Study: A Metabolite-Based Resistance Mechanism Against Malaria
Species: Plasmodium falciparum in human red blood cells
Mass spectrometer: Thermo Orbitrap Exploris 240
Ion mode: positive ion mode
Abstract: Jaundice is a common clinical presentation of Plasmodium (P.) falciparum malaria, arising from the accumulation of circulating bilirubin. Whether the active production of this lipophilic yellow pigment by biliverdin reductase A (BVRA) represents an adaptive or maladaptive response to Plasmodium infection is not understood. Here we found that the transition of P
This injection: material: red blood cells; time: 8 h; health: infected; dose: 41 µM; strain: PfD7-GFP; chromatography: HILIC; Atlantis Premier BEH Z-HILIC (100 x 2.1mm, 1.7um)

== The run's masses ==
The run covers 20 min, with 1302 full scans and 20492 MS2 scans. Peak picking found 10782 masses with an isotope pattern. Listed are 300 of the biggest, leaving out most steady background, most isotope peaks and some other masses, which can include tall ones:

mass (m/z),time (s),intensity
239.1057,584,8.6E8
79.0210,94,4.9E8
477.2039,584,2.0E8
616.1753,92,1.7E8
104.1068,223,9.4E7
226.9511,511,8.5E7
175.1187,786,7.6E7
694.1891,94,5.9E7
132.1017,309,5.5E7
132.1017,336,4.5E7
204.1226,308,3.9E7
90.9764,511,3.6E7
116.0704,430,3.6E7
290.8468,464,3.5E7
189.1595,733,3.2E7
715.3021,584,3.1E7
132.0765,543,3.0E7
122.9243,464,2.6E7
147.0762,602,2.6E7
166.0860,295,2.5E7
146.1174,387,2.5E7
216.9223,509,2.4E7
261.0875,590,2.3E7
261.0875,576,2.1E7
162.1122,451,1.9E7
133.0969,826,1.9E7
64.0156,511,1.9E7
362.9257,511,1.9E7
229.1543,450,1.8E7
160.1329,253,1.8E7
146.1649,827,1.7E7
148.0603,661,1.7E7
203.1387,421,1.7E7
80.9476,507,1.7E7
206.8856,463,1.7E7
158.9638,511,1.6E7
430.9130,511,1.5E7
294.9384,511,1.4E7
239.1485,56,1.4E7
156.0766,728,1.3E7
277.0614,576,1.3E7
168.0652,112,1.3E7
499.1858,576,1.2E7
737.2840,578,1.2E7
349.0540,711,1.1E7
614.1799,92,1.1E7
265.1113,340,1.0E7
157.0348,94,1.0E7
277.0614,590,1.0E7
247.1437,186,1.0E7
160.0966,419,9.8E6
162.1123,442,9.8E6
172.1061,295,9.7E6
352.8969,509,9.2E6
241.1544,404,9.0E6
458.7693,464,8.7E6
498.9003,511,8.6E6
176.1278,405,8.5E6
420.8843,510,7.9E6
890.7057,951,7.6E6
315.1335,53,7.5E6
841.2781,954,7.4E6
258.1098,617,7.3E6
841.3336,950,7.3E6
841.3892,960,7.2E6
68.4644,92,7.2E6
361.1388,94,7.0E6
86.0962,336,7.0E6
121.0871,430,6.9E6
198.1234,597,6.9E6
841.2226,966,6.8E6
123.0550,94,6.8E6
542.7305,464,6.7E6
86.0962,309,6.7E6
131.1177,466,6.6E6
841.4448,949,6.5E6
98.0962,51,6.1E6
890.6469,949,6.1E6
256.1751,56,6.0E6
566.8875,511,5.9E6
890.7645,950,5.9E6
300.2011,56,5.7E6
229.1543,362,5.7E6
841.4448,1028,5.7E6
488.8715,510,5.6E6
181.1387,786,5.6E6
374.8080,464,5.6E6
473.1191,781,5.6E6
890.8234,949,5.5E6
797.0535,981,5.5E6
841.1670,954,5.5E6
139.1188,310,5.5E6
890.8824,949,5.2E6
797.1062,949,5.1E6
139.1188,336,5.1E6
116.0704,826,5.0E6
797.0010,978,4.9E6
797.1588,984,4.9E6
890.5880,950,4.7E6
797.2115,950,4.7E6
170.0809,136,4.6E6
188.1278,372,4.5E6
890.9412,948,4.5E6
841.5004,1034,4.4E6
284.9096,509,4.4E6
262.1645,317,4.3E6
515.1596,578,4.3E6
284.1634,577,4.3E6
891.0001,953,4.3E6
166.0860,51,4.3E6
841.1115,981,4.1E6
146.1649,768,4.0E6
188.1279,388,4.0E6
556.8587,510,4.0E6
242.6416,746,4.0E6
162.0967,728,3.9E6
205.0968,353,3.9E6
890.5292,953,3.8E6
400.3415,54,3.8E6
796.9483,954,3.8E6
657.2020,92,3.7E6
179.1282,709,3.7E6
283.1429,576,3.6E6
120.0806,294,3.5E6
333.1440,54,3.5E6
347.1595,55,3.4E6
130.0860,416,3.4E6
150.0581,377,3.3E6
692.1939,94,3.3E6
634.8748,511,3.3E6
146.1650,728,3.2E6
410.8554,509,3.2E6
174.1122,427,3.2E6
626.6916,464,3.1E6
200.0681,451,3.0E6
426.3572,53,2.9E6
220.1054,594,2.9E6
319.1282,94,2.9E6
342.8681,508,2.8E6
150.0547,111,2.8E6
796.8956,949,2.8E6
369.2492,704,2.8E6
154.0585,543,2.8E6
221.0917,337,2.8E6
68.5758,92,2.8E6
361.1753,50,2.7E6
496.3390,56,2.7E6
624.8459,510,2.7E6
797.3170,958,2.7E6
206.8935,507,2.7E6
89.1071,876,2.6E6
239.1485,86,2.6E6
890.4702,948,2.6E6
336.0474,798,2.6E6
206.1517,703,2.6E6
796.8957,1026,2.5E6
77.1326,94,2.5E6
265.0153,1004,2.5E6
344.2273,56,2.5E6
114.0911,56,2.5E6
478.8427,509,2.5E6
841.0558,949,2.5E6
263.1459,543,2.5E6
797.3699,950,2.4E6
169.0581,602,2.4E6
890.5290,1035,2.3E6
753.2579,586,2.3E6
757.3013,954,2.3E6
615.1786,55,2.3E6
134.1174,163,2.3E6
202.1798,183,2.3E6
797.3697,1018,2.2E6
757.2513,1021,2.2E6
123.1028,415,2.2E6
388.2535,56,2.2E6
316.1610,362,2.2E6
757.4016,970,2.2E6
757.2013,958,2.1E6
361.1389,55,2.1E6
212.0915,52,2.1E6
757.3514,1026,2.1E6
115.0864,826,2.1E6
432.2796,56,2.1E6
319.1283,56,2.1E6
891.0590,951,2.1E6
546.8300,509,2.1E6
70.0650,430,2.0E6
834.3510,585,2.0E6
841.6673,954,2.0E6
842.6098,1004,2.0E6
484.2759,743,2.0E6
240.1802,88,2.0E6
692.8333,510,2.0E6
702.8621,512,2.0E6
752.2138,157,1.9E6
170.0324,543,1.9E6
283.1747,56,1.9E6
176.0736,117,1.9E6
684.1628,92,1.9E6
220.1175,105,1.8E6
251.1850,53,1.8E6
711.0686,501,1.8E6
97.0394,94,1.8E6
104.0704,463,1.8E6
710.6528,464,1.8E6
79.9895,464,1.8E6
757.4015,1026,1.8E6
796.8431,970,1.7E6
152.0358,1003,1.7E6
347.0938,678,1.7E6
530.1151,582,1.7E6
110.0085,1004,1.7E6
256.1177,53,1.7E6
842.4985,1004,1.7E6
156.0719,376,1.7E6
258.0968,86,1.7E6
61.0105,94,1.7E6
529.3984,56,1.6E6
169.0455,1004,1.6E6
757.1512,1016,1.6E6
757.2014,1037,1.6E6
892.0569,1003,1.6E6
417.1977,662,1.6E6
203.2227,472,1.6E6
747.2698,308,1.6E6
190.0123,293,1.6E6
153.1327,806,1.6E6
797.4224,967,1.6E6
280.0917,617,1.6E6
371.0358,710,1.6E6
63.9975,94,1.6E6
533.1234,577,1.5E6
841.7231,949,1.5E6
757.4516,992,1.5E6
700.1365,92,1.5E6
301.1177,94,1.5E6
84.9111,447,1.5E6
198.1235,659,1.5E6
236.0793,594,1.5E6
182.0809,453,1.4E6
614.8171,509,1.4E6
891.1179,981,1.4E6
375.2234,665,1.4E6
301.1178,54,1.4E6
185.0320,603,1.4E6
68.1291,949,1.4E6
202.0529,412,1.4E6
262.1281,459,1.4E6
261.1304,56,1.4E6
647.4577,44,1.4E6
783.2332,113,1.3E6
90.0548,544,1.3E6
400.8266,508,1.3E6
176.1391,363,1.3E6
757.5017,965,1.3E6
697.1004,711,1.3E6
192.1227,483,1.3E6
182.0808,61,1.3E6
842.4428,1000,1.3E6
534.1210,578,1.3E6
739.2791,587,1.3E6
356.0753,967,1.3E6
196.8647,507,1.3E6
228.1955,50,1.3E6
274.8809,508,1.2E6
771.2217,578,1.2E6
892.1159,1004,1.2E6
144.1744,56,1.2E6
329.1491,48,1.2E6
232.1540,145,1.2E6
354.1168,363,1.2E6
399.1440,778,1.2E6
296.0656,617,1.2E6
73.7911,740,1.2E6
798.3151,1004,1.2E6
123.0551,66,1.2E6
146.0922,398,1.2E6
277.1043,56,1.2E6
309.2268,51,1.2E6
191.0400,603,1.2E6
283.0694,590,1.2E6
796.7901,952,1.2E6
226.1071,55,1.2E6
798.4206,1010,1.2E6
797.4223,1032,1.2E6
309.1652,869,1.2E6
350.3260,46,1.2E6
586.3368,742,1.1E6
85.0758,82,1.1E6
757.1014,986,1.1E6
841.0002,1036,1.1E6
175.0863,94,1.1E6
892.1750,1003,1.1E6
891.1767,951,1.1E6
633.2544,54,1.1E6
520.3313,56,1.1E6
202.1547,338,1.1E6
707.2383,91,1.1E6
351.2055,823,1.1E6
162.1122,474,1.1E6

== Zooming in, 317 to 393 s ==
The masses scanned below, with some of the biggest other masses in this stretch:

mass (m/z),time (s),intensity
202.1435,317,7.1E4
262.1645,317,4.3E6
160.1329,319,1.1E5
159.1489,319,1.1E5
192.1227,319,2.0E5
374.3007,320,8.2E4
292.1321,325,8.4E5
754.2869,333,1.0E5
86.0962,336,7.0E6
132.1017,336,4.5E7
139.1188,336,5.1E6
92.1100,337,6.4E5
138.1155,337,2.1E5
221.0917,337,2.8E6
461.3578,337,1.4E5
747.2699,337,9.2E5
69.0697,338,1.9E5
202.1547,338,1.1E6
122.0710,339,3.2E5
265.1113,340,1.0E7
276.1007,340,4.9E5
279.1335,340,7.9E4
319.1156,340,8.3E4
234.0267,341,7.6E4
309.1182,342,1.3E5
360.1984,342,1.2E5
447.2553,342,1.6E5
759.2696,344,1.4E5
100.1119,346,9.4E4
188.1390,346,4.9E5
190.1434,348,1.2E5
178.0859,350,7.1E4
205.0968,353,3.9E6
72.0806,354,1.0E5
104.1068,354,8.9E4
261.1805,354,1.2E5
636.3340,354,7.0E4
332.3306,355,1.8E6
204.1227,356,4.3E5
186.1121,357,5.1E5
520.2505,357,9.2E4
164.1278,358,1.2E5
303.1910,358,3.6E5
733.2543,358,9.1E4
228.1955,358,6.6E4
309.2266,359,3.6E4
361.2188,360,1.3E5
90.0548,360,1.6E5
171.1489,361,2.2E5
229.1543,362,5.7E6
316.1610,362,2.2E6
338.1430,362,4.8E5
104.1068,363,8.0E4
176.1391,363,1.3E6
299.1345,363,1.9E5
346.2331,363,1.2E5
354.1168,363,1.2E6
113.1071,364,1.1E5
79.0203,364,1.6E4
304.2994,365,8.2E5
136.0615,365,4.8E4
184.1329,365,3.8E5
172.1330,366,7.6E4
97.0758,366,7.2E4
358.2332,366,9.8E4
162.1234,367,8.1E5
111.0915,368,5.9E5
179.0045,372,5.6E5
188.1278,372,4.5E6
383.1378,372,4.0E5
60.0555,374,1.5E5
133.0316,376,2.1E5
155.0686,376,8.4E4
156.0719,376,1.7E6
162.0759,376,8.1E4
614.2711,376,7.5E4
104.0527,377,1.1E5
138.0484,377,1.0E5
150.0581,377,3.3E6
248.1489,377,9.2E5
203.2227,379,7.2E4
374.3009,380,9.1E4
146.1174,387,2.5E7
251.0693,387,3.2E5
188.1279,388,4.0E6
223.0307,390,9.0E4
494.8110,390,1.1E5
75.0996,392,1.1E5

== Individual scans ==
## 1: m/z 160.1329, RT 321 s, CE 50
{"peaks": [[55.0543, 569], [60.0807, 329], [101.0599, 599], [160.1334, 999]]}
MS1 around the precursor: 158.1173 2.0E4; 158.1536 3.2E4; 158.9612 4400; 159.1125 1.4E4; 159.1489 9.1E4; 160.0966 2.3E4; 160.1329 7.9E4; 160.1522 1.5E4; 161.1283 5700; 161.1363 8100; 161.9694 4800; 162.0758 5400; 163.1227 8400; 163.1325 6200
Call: Composition C8H18NO2+; not identified further.
Peak formulas, by exact mass: 160.1334: C8H18NO2+ precursor; 101.0599: C5H9O2+ (C3H9N lost); 60.0807: C3H10N+ (C5H8O2 lost); 55.0543: C4H7+ (C4H11NO2 lost)

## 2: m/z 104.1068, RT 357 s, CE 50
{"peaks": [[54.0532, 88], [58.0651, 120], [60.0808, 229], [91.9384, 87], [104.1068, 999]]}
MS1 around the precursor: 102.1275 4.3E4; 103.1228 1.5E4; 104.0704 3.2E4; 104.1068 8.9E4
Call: Composition C5H14NO+; not identified further. Likely class: Organonitrogen compounds.
Peak formulas, by exact mass: 104.1068: C5H14NO+ precursor; 60.0808: C3H10N+ (C2H4O lost); 58.0651: C3H8N+ (C2H6O lost)

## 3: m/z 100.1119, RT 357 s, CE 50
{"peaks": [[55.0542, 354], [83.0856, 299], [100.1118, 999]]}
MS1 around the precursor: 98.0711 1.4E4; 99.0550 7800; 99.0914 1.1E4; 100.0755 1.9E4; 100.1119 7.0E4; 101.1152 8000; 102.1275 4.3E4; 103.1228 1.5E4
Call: Composition C6H14N+; not identified further.
Peak formulas, by exact mass: 100.1118: C6H14N+ precursor; 83.0856: C6H11+ (NH3 lost); 55.0542: C4H7+ (C2H7N lost)

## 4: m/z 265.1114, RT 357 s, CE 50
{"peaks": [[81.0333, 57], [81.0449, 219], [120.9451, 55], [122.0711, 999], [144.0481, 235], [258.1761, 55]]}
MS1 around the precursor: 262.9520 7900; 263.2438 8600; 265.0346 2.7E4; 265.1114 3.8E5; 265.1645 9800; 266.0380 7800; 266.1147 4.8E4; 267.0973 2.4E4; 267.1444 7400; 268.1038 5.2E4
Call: Composition C12H17N4OS+; not identified further. Likely class: Diazines.
Peak formulas, by exact mass: 144.0481: C6H10NOS+ (C6H7N3 lost); 122.0711: C6H8N3+ (C6H9NOS lost); 81.0449: C4H5N2+ (C8H12N2OS lost); 81.0333: C5H5O+ (C7H12N4S lost)

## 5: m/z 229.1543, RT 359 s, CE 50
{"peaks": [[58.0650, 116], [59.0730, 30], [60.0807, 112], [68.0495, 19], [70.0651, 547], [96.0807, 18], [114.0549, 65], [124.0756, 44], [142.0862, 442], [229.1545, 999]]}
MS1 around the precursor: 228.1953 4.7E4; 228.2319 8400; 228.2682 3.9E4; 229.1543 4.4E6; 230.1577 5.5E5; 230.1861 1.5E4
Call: Composition C11H21N2O3+; not identified further. Likely class: Carboxylic acids and derivatives.
Peak formulas, by exact mass: 229.1545: C11H21N2O3+ precursor; 142.0862: C7H12NO2+ (C4H9NO lost); 124.0756: C7H10NO+ (C4H11NO2 lost); 114.0549: C5H8NO2+ (C6H13NO lost); 70.0651: C4H8N+ (C7H13NO3 lost); 60.0807: C3H10N+ (C8H11NO3 lost); 58.0650: C3H8N+ (C8H13NO3 lost)

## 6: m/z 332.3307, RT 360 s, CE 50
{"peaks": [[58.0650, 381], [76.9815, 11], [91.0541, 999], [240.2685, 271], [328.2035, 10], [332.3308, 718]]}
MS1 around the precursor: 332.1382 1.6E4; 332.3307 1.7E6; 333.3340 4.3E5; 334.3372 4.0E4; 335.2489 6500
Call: Composition C23H42N+; not identified further. Likely class: Benzene and substituted derivatives.
Peak formulas, by exact mass: 332.3308: C23H42N+ precursor; 240.2685: C16H34N+ (C7H8 lost); 91.0541: C7H7+; 58.0650: C3H8N+

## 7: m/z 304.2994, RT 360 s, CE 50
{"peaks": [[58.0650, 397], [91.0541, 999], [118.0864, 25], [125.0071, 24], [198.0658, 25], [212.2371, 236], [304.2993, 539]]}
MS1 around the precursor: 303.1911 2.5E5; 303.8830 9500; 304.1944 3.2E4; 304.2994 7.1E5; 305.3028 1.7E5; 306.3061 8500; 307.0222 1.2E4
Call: [M]+ of C21H38N: Benzododecinium, CCCCCCCCCCCC[N+](C)(C)Cc1ccccc1, or an isomer much like it. Likely class: Benzene and substituted derivatives.
Peak formulas, by exact mass: 304.2993: C21H38N+ precursor; 212.2371: C14H30N+ (C7H8 lost); 91.0541: C7H7+; 58.0650: C3H8N+

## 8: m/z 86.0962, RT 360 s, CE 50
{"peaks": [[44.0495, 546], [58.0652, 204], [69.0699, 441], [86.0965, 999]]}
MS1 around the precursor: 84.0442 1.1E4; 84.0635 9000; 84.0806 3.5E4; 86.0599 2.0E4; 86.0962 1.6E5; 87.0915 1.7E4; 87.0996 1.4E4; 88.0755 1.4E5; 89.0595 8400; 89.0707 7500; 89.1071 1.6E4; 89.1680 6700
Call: Composition C5H12N+; not identified further. May be an in-source fragment.
Peak formulas, by exact mass: 86.0965: C5H12N+ precursor; 69.0699: C5H9+ (NH3 lost); 58.0652: C3H8N+ (C2H4 lost); 44.0495: C2H6N+ (C3H6 lost)

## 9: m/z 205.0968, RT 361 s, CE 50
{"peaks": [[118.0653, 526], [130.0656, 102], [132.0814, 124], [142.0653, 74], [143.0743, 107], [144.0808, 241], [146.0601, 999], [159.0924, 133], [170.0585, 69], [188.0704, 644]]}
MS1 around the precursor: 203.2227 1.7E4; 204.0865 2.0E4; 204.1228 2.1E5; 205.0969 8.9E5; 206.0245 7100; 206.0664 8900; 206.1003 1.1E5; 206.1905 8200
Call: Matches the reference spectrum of Tryptophan. Formula C11H12N2O2, ion [M+H]+, structure NC(Cc1c[nH]c2ccccc12)C(=O)O. Belongs to Indoles and derivatives.
Peak formulas, by exact mass: 188.0704: C11H10NO2+ (NH3 lost); 159.0924: C10H11N2+ tryptophan immonium; 146.0601: C9H8NO+ (C2H5NO lost); 144.0808: C10H10N+ (CH3NO2 lost); 142.0653: C10H8N+ (CH5NO2 lost); 132.0814: C9H10N+ from *Cc1c[nH]c2ccccc12; 130.0656: C9H8N+ indolylmethyl (quinolinium); 118.0653: C8H8N+ from *c1c[nH]c2ccccc12

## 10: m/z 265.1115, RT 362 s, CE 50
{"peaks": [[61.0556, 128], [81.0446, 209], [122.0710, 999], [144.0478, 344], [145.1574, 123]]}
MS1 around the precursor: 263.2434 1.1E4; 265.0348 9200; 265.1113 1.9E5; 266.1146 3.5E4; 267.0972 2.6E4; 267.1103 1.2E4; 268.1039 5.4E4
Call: Composition C12H17N4OS+; not identified further. Likely class: Diazines.
Peak formulas, by exact mass: 144.0478: C6H10NOS+ (C6H7N3 lost); 122.0710: C6H8N3+ (C6H9NOS lost); 81.0446: C4H5N2+ (C8H12N2OS lost)

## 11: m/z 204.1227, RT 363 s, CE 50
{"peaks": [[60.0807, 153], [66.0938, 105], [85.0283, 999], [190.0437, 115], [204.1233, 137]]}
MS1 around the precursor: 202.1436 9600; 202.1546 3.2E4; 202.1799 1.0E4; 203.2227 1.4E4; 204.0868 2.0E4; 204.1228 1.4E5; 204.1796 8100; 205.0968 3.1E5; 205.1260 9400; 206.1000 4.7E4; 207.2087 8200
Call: Composition C9H18NO4+; not identified further.
Peak formulas, by exact mass: 204.1233: C9H18NO4+ precursor; 85.0283: C4H5O2+ (C5H13NO2 lost); 60.0807: C3H10N+ (C6H8O4 lost)

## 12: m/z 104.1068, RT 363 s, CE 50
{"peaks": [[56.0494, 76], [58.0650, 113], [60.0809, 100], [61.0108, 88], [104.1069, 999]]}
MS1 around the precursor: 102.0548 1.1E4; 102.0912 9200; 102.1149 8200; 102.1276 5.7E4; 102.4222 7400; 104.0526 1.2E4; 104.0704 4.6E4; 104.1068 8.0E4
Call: C5H14NO, seen as [M]+; assigned to Choline, C[N+](C)(C)CCO. Likely class: Organonitrogen compounds.
Chance of each structure for C5H14NO [M]+: 96% Choline, C[N+](C)(C)CCO; 4% other
Peak formulas, by exact mass: 104.1069: C5H14NO+ precursor; 60.0809: C3H10N+ protonated trimethylamine; 58.0650: C3H8N+ dimethyliminium; 56.0494: C3H6N+

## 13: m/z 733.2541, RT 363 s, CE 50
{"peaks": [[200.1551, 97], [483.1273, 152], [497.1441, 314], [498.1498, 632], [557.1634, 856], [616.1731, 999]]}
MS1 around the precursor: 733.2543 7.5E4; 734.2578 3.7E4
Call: Level 4: C23H47FN4O19P+.
Peak formulas, by exact mass: 616.1731: C21H35N3O16P+; 498.1498: C14H30FN3O13P+; 497.1441: C16H31FO14P+; 483.1273: C15H29FO14P+; 200.1551: C10H19FN3+

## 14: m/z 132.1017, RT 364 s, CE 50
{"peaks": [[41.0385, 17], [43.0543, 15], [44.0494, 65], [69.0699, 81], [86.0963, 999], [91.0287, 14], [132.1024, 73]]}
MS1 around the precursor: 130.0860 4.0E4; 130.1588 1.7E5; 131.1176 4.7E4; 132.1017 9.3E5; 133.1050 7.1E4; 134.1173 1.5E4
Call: Formula C6H13NO2, ion [M+H]+. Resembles Leucine (CC(C)CC(N)C(=O)O) but not peak for peak; possibly an isomer. Alternative with the same formula: Norleucine (CCCCC(N)C(=O)O). Class: Organic acids and derivatives > Carboxylic acids and derivatives.
Peak formulas, by exact mass: 132.1024: C6H14NO2+ precursor; 86.0963: C5H12N+ (CH2O2 lost); 69.0699: C5H9+ (CH5NO2 lost); 44.0494: C2H6N+ (C4H8O2 lost); 43.0543: C3H7+ (C3H7NO2 lost); 41.0385: C3H5+ (C3H9NO2 lost)

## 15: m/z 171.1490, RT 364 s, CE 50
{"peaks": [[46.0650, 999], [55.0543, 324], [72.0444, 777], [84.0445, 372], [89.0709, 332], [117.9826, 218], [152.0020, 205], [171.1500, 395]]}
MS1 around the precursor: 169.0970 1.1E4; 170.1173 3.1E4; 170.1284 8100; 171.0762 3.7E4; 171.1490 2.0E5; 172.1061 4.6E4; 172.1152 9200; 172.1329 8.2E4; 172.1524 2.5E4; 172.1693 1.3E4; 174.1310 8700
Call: Likely formula C9H18N2O ([M+H]+, ion C9H19N2O+). Likely class: Organic carbonic acids and derivatives.
Chance of each structure for C9H18N2O [M+H]+: 30% 3-Cyclohexyl-1,1-dimethylurea, CN(C)C(=O)NC1CCCCC1; 70% other
Peak formulas, by exact mass: 171.1500: C9H19N2O+ precursor; 89.0709: C3H9N2O+ (C6H10 lost); 84.0445: C4H6NO+ (C5H13N lost); 72.0444: C3H6NO+ (C6H13N lost); 55.0543: C4H7+ (C5H12N2O lost); 46.0650: C2H8N+ (C7H11NO lost)

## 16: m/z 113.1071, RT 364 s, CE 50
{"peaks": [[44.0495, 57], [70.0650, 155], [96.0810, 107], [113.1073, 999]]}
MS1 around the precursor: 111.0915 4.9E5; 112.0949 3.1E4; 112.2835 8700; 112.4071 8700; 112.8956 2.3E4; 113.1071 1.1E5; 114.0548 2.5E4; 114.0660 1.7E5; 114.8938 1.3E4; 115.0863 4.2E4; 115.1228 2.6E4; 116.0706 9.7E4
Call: Composition C6H13N2+; not identified further.
Chance of each structure for C6H12N2 [M+H]+: 6% 2,4,5-trimethyl-2,3-dihydro-1H-imidazole, CC1=C(C)NC(C)N1; 6% 5,6-dimethyl-1,2,3,6-tetrahydropyrazine, CC1=NCCNC1C; 6% 1,2,3,6,7,8-hexahydro-1,4-diazocine, C1=NCCNCCC1; 3% 1-[(2R)-pyrrolidin-2-yl]ethanimine, CC(=N)C1CCCN1; 79% other
Peak formulas, by exact mass: 113.1073: C6H13N2+ precursor; 96.0810: C6H10N+ (NH3 lost); 70.0650: C4H8N+ (C2H5N lost); 44.0495: C2H6N+ (C4H7N lost)

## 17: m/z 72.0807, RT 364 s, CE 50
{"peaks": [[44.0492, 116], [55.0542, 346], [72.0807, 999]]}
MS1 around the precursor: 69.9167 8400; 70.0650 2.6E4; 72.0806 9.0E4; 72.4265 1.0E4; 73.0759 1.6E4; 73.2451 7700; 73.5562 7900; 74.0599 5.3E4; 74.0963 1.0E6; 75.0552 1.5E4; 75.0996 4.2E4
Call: Likely formula C4H9N ([M+H]+, ion C4H10N+).
Chance of each structure: 22% Pyrrolidine, C1CCNC1 as [M+H]+; 3% 1-aminobutan-2-ol, CCC(O)CN as [M+H-H2O]+; 75% other
Peak formulas, by exact mass: 72.0807: C4H10N+ precursor; 55.0542: C4H7+ (NH3 lost); 44.0492: C2H6N+ (C2H4 lost)

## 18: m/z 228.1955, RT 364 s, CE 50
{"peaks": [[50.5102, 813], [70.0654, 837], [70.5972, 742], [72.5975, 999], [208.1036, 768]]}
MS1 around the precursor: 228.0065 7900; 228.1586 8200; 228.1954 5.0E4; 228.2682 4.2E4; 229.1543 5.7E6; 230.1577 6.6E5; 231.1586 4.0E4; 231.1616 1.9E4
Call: Composition C13H26NO2+; not identified further. A better scan would help confirm this. Much of the strong signal is not assigned to this ion. The spectrum may be mixed.

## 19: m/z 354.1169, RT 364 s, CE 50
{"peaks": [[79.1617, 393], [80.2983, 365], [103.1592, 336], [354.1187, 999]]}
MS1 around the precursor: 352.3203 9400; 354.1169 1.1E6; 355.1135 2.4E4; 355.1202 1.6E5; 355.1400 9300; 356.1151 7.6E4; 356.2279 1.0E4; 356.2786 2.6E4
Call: Composition C12H21KN5O5+; not identified further. This ion alone may not settle the call. Much of the strong signal is not assigned to this ion.

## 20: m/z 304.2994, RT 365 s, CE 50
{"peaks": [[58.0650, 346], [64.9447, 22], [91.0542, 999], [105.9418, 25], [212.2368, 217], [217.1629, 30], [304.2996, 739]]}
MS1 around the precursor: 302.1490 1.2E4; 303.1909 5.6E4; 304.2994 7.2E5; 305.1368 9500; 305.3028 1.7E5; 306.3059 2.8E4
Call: Composition C21H38N+; not identified further. Likely class: Benzene and substituted derivatives.
Peak formulas, by exact mass: 304.2996: C21H38N+ precursor; 212.2368: C14H30N+ (C7H8 lost); 91.0542: C7H7+; 58.0650: C3H8N+

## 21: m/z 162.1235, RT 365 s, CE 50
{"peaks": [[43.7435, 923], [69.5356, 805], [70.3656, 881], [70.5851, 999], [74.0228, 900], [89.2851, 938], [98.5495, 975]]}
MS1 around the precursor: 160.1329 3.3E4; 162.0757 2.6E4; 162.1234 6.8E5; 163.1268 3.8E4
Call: Composition C6H16N3O2+; not identified further. A better scan would help confirm this. Much of the strong signal is not assigned to this ion.

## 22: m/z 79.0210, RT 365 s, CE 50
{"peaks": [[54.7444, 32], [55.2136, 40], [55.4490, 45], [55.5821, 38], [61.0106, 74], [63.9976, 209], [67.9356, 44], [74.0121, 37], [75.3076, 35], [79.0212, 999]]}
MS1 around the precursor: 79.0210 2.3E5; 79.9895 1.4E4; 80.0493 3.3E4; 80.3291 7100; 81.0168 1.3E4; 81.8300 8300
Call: Likely Dimethyl sulfoxide, C[S+](C)[O-] or a close isomer (C2H6OS, [M+H]+). Likely class: Sulfoxides.
Chance of each structure for C2H6OS [M+H]+: 39% Dimethyl sulfoxide, C[S+](C)[O-]; 11% 2-Mercaptoethanol, OCCS; 50% other
Peak formulas, by exact mass: 79.0212: C2H7OS+ precursor; 61.0106: C2H5S+ (H2O lost)

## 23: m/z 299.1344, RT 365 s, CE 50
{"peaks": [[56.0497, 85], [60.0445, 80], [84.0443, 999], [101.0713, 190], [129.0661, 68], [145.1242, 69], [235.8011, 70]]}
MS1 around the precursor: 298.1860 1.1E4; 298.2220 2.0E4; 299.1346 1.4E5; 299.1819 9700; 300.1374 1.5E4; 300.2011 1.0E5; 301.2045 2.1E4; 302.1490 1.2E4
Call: Likely formula C12H18N4O5 ([M+H]+, ion C12H19N4O5+). Likely class: Carboxylic acids and derivatives.
Chance of each structure for C12H18N4O5 [M+H]+: 16% CC(=O)NC(CCC(N)=O)C(=O)NC1CCC(=O)NC1=O (in silico); 3% CC(=O)NC(CCC(N)=O)C(=O)NC(=O)C1CCC(=O)N1 (in silico); 81% other
Peak formulas, by exact mass: 129.0661: C5H9N2O2+ (C7H10N2O3 lost); 101.0713: C4H9N2O+ (C8H10N2O4 lost); 84.0443: C4H6NO+; 60.0445: C2H6NO+; 56.0497: C3H6N+

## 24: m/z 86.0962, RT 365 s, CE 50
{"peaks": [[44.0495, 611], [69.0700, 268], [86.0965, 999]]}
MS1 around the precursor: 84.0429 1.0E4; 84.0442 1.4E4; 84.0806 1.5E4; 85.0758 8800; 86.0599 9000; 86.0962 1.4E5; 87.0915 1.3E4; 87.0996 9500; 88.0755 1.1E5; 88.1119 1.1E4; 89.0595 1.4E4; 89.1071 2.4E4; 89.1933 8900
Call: Comes out with scan 14, which has this ion among its fragments, so it may be a piece formed before the scan. Going by this scan only: Composition C5H12N+; not identified further. May be an in-source fragment.
Peak formulas, by exact mass: 86.0965: C5H12N+ precursor; 69.0700: C5H9+ (NH3 lost); 44.0495: C2H6N+ (C3H6 lost)

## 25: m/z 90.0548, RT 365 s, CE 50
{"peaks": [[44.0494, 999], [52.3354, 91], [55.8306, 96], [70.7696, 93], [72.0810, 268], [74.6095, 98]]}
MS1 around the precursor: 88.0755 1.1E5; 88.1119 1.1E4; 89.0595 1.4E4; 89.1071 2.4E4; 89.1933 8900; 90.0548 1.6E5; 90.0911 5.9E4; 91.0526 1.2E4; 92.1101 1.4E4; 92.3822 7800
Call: Tentatively Alanine, CC(N)C(=O)O (C3H7NO2, [M+H]+). Likely class: Carboxylic acids and derivatives.
Chance of each structure for C3H7NO2 [M+H]+: 51% Alanine, CC(N)C(=O)O; 13% Sarcosine, CNCC(=O)O; 36% other
Peak formulas, by exact mass: 44.0494: C2H6N+ (CH2O2 lost)

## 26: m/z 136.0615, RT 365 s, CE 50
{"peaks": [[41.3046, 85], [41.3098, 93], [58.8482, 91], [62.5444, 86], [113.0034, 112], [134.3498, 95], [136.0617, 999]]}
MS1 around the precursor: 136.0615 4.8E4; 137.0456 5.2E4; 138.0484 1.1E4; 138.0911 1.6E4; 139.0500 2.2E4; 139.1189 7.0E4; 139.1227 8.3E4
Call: Composition C5H6N5+; not identified further. A better scan would help confirm this.

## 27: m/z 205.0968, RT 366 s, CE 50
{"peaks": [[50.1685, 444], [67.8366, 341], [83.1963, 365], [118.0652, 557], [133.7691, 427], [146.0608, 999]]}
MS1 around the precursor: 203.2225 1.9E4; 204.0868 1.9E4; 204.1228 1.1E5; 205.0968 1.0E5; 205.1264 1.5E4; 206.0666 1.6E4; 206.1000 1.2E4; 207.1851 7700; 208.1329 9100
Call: Composition C11H13N2O2+; not identified further. A better scan would help confirm this. Much of the strong signal is not assigned to this ion.

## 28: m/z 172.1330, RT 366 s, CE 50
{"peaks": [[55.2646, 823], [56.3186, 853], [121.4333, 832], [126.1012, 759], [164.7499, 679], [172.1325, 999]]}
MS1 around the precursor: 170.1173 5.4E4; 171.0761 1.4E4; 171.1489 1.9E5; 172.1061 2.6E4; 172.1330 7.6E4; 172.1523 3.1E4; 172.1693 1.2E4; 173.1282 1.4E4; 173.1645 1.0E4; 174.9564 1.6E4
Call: Composition C9H18NO2+; not identified further. A better scan would help confirm this. Much of the strong signal is not assigned to this ion.

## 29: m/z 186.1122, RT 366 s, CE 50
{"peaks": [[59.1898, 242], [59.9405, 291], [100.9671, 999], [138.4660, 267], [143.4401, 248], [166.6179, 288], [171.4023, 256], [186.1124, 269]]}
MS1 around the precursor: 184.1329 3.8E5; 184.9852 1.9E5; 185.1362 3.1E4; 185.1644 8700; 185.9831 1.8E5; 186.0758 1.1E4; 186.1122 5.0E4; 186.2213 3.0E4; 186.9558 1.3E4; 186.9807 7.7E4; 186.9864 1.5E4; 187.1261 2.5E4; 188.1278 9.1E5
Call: Composition C9H16NO3+; not identified further. A better scan would help confirm this. Much of the strong signal is not assigned to this ion. The spectrum may be mixed.

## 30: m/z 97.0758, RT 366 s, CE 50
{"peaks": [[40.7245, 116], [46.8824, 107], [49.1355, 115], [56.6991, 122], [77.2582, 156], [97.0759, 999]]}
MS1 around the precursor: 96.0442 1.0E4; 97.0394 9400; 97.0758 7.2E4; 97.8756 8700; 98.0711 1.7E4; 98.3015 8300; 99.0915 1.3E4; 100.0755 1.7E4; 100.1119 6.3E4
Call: Composition C5H9N2+; not identified further. A better scan would help confirm this.

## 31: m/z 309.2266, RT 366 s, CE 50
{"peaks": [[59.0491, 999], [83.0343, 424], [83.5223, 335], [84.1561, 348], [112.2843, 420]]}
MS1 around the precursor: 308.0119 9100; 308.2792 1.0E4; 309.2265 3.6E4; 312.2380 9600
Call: Tentative composition C15H33O6+. A better scan would help confirm this.

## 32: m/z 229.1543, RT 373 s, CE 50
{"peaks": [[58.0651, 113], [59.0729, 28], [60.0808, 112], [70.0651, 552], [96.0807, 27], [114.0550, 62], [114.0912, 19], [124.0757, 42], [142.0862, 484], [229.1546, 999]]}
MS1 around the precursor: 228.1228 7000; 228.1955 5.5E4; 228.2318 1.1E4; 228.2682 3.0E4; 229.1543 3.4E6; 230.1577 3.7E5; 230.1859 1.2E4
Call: Tentatively Tmap, CC(C(=O)N1CCCC1C(=O)[O-])[N+](C)(C)C (C11H21N2O3, [M]+). Likely class: Carboxylic acids and derivatives.
Chance of each structure for C11H20N2O3 [M]+: 70% Tmap, CC(C(=O)N1CCCC1C(=O)[O-])[N+](C)(C)C; 30% other
Peak formulas, by exact mass: 229.1546: C11H21N2O3+ precursor; 142.0862: C7H12NO2+ (C4H9NO lost); 124.0757: C7H10NO+ (C4H11NO2 lost); 114.0550: C5H8NO2+ (C6H13NO lost); 96.0807: C6H10N+ (C5H11NO3 lost); 70.0651: C4H8N+ (C7H13NO3 lost); 60.0808: C3H10N+ (C8H11NO3 lost); 58.0651: C3H8N+ (C8H13NO3 lost)

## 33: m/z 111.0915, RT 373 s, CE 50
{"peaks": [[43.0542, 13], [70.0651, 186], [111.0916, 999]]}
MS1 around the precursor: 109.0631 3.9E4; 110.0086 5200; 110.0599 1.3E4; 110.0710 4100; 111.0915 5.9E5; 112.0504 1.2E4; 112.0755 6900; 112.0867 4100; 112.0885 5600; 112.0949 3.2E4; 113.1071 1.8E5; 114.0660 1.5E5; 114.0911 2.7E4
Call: Composition C6H11N2+; not identified further. A better scan would help confirm this.
Peak formulas, by exact mass: 111.0916: C6H11N2+ precursor; 70.0651: C4H8N+ (C2H3N lost); 43.0542: C3H7+ (C3H4N2 lost)

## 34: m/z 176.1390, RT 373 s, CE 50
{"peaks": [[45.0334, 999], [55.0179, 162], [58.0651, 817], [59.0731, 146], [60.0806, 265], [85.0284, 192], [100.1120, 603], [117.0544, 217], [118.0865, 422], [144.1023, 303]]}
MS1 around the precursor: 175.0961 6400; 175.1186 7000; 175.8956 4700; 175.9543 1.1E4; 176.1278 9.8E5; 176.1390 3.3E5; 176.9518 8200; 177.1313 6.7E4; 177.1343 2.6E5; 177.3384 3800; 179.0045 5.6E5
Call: Tentative composition C7H18N3O2+. A better scan would help confirm this. The spectrum may be mixed.
Peak formulas, by exact mass: 118.0865: C5H12NO2+ (C2H6N2 lost); 100.1120: C6H14N+ (CH4N2O2 lost); 85.0284: C4H5O2+; 60.0806: C3H10N+ (C4H8N2O2 lost); 58.0651: C3H8N+ (C4H10N2O2 lost); 55.0179: C3H3O+; 45.0334: C2H5O+ (C5H13N3O lost)

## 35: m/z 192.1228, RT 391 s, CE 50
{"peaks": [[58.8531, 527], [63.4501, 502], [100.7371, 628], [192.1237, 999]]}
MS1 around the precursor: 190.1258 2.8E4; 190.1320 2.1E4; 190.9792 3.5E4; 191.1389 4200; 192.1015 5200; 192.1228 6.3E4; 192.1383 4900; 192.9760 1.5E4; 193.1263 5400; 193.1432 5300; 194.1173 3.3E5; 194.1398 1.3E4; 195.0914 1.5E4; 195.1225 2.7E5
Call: Tentative composition C8H18NO4+. A better scan would help confirm this. Much of the strong signal is not assigned to this ion.

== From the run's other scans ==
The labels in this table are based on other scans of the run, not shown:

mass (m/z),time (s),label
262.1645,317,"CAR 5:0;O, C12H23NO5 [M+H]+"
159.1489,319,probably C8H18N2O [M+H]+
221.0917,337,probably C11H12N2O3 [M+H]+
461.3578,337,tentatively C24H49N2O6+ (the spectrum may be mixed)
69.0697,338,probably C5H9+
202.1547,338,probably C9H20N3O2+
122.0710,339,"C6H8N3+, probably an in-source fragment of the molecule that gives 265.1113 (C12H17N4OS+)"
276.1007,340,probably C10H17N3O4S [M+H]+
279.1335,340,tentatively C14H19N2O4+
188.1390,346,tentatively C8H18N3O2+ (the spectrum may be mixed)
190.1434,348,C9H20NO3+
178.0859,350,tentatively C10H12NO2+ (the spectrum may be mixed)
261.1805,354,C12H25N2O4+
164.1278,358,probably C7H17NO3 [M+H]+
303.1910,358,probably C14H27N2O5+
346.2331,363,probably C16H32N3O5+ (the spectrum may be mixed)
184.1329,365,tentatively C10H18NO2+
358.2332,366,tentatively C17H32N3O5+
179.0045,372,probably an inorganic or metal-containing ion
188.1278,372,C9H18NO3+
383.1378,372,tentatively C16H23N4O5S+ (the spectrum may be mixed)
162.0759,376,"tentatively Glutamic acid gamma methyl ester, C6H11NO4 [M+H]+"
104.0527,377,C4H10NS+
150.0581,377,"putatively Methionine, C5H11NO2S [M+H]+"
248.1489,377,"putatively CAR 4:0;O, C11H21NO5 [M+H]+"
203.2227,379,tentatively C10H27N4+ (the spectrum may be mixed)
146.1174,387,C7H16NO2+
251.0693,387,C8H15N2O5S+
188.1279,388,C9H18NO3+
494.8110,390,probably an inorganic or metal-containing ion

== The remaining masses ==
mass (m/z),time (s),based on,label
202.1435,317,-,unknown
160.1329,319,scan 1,C8H18NO2+
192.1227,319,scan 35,tentatively C8H18NO4+ (the spectrum may be mixed)
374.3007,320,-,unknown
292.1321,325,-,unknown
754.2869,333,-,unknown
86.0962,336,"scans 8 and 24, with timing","C5H12N+, probably an in-source fragment of the molecule that gives 132.1017 (tentatively Leucine or an isomer)"
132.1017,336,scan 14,"tentatively Leucine or an isomer, C6H13NO2 [M+H]+"
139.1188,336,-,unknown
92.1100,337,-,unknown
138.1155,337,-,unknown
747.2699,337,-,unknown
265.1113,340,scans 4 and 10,C12H17N4OS+
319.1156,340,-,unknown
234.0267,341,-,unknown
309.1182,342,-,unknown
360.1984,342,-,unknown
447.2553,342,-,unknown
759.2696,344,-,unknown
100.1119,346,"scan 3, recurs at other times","C6H14N+ (perhaps background, or a peak's tail)"
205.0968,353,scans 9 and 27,"putatively Tryptophan, C11H12N2O2 [M+H]+"
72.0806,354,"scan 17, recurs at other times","probably C4H9N [M+H]+ (perhaps background, or a peak's tail)"
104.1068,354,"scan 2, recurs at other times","C5H14NO+ (perhaps background, or a peak's tail)"
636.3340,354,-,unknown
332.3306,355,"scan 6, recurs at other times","C23H42N+ (perhaps background, or a peak's tail)"
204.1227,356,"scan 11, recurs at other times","C9H18NO4+ (perhaps background, or a peak's tail)"
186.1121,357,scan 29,probably C9H16NO3+ (the spectrum may be mixed)
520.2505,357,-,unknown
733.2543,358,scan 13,C23H47FN4O19P+
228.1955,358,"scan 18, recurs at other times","probably C13H26NO2+ (the spectrum may be mixed) (perhaps background, or a peak's tail)"
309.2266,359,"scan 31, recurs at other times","tentatively C15H33O6+ (perhaps background, or a peak's tail)"
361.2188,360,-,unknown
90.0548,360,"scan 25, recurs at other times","tentatively Alanine, C3H7NO2 [M+H]+ (perhaps background, or a peak's tail)"
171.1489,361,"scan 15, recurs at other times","probably C9H18N2O [M+H]+ (perhaps background, or a peak's tail)"
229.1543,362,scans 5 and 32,"tentatively Tmap, C11H21N2O3 [M]+"
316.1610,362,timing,probably [M+NH4]+ of the molecule that gives 299.1345 (C12H18N4O5)
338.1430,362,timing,probably [M+Na]+ of the molecule that gives 354.1168 (C12H21N5O5)
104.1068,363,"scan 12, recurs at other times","Choline, C5H14NO [M]+ (perhaps background, or a peak's tail)"
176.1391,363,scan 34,tentatively C7H18N3O2+ (the spectrum may be mixed)
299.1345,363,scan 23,probably C12H18N4O5 [M+H]+
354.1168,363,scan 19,"probably C12H21KN5O5+ (the spectrum may be mixed), which with 338.1430 fits [M+K]+ of C12H21N5O5"
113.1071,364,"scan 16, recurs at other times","C6H13N2+ (perhaps background, or a peak's tail)"
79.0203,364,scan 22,"likely Dimethyl sulfoxide or an isomer, C2H6OS [M+H]+, usually a lab contaminant"
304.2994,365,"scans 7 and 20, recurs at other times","Benzododecinium or an isomer, C21H38N [M]+, usually a lab contaminant (perhaps background, or a peak's tail)"
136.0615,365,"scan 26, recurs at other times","probably C5H6N5+ (perhaps background, or a peak's tail)"
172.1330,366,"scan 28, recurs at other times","probably C9H18NO2+ (the spectrum may be mixed) (perhaps background, or a peak's tail)"
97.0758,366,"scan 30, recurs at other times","probably C5H9N2+ (perhaps background, or a peak's tail)"
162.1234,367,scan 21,probably C6H16N3O2+ (the spectrum may be mixed)
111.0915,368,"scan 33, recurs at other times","probably C6H11N2+ (perhaps background, or a peak's tail)"
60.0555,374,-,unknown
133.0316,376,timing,probably [M+H-NH3]+ of the molecule that gives 150.0581 (putatively Methionine)
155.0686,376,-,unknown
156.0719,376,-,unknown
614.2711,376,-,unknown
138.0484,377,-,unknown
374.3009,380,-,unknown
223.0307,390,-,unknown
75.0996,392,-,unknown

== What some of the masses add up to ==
- At 336 s, 2 masses probably come from one molecule, tentatively Leucine or an isomer (C6H13NO2): 132.1017 [M+H]+ and 86.0962 fragment.
- At 363 s, 2 masses probably come from one molecule, C12H18N4O5: 299.1345 [M+H]+ and 316.1610 [M+NH4]+.
- At 363 s, 2 masses probably come from one molecule, C12H21N5O5: 354.1168 [M+K]+ and 338.1430 [M+Na]+.
- At 377 s, 2 masses probably come from one molecule, putatively Methionine (C5H11NO2S): 150.0581 [M+H]+ and 133.0316 [M+H-NH3]+.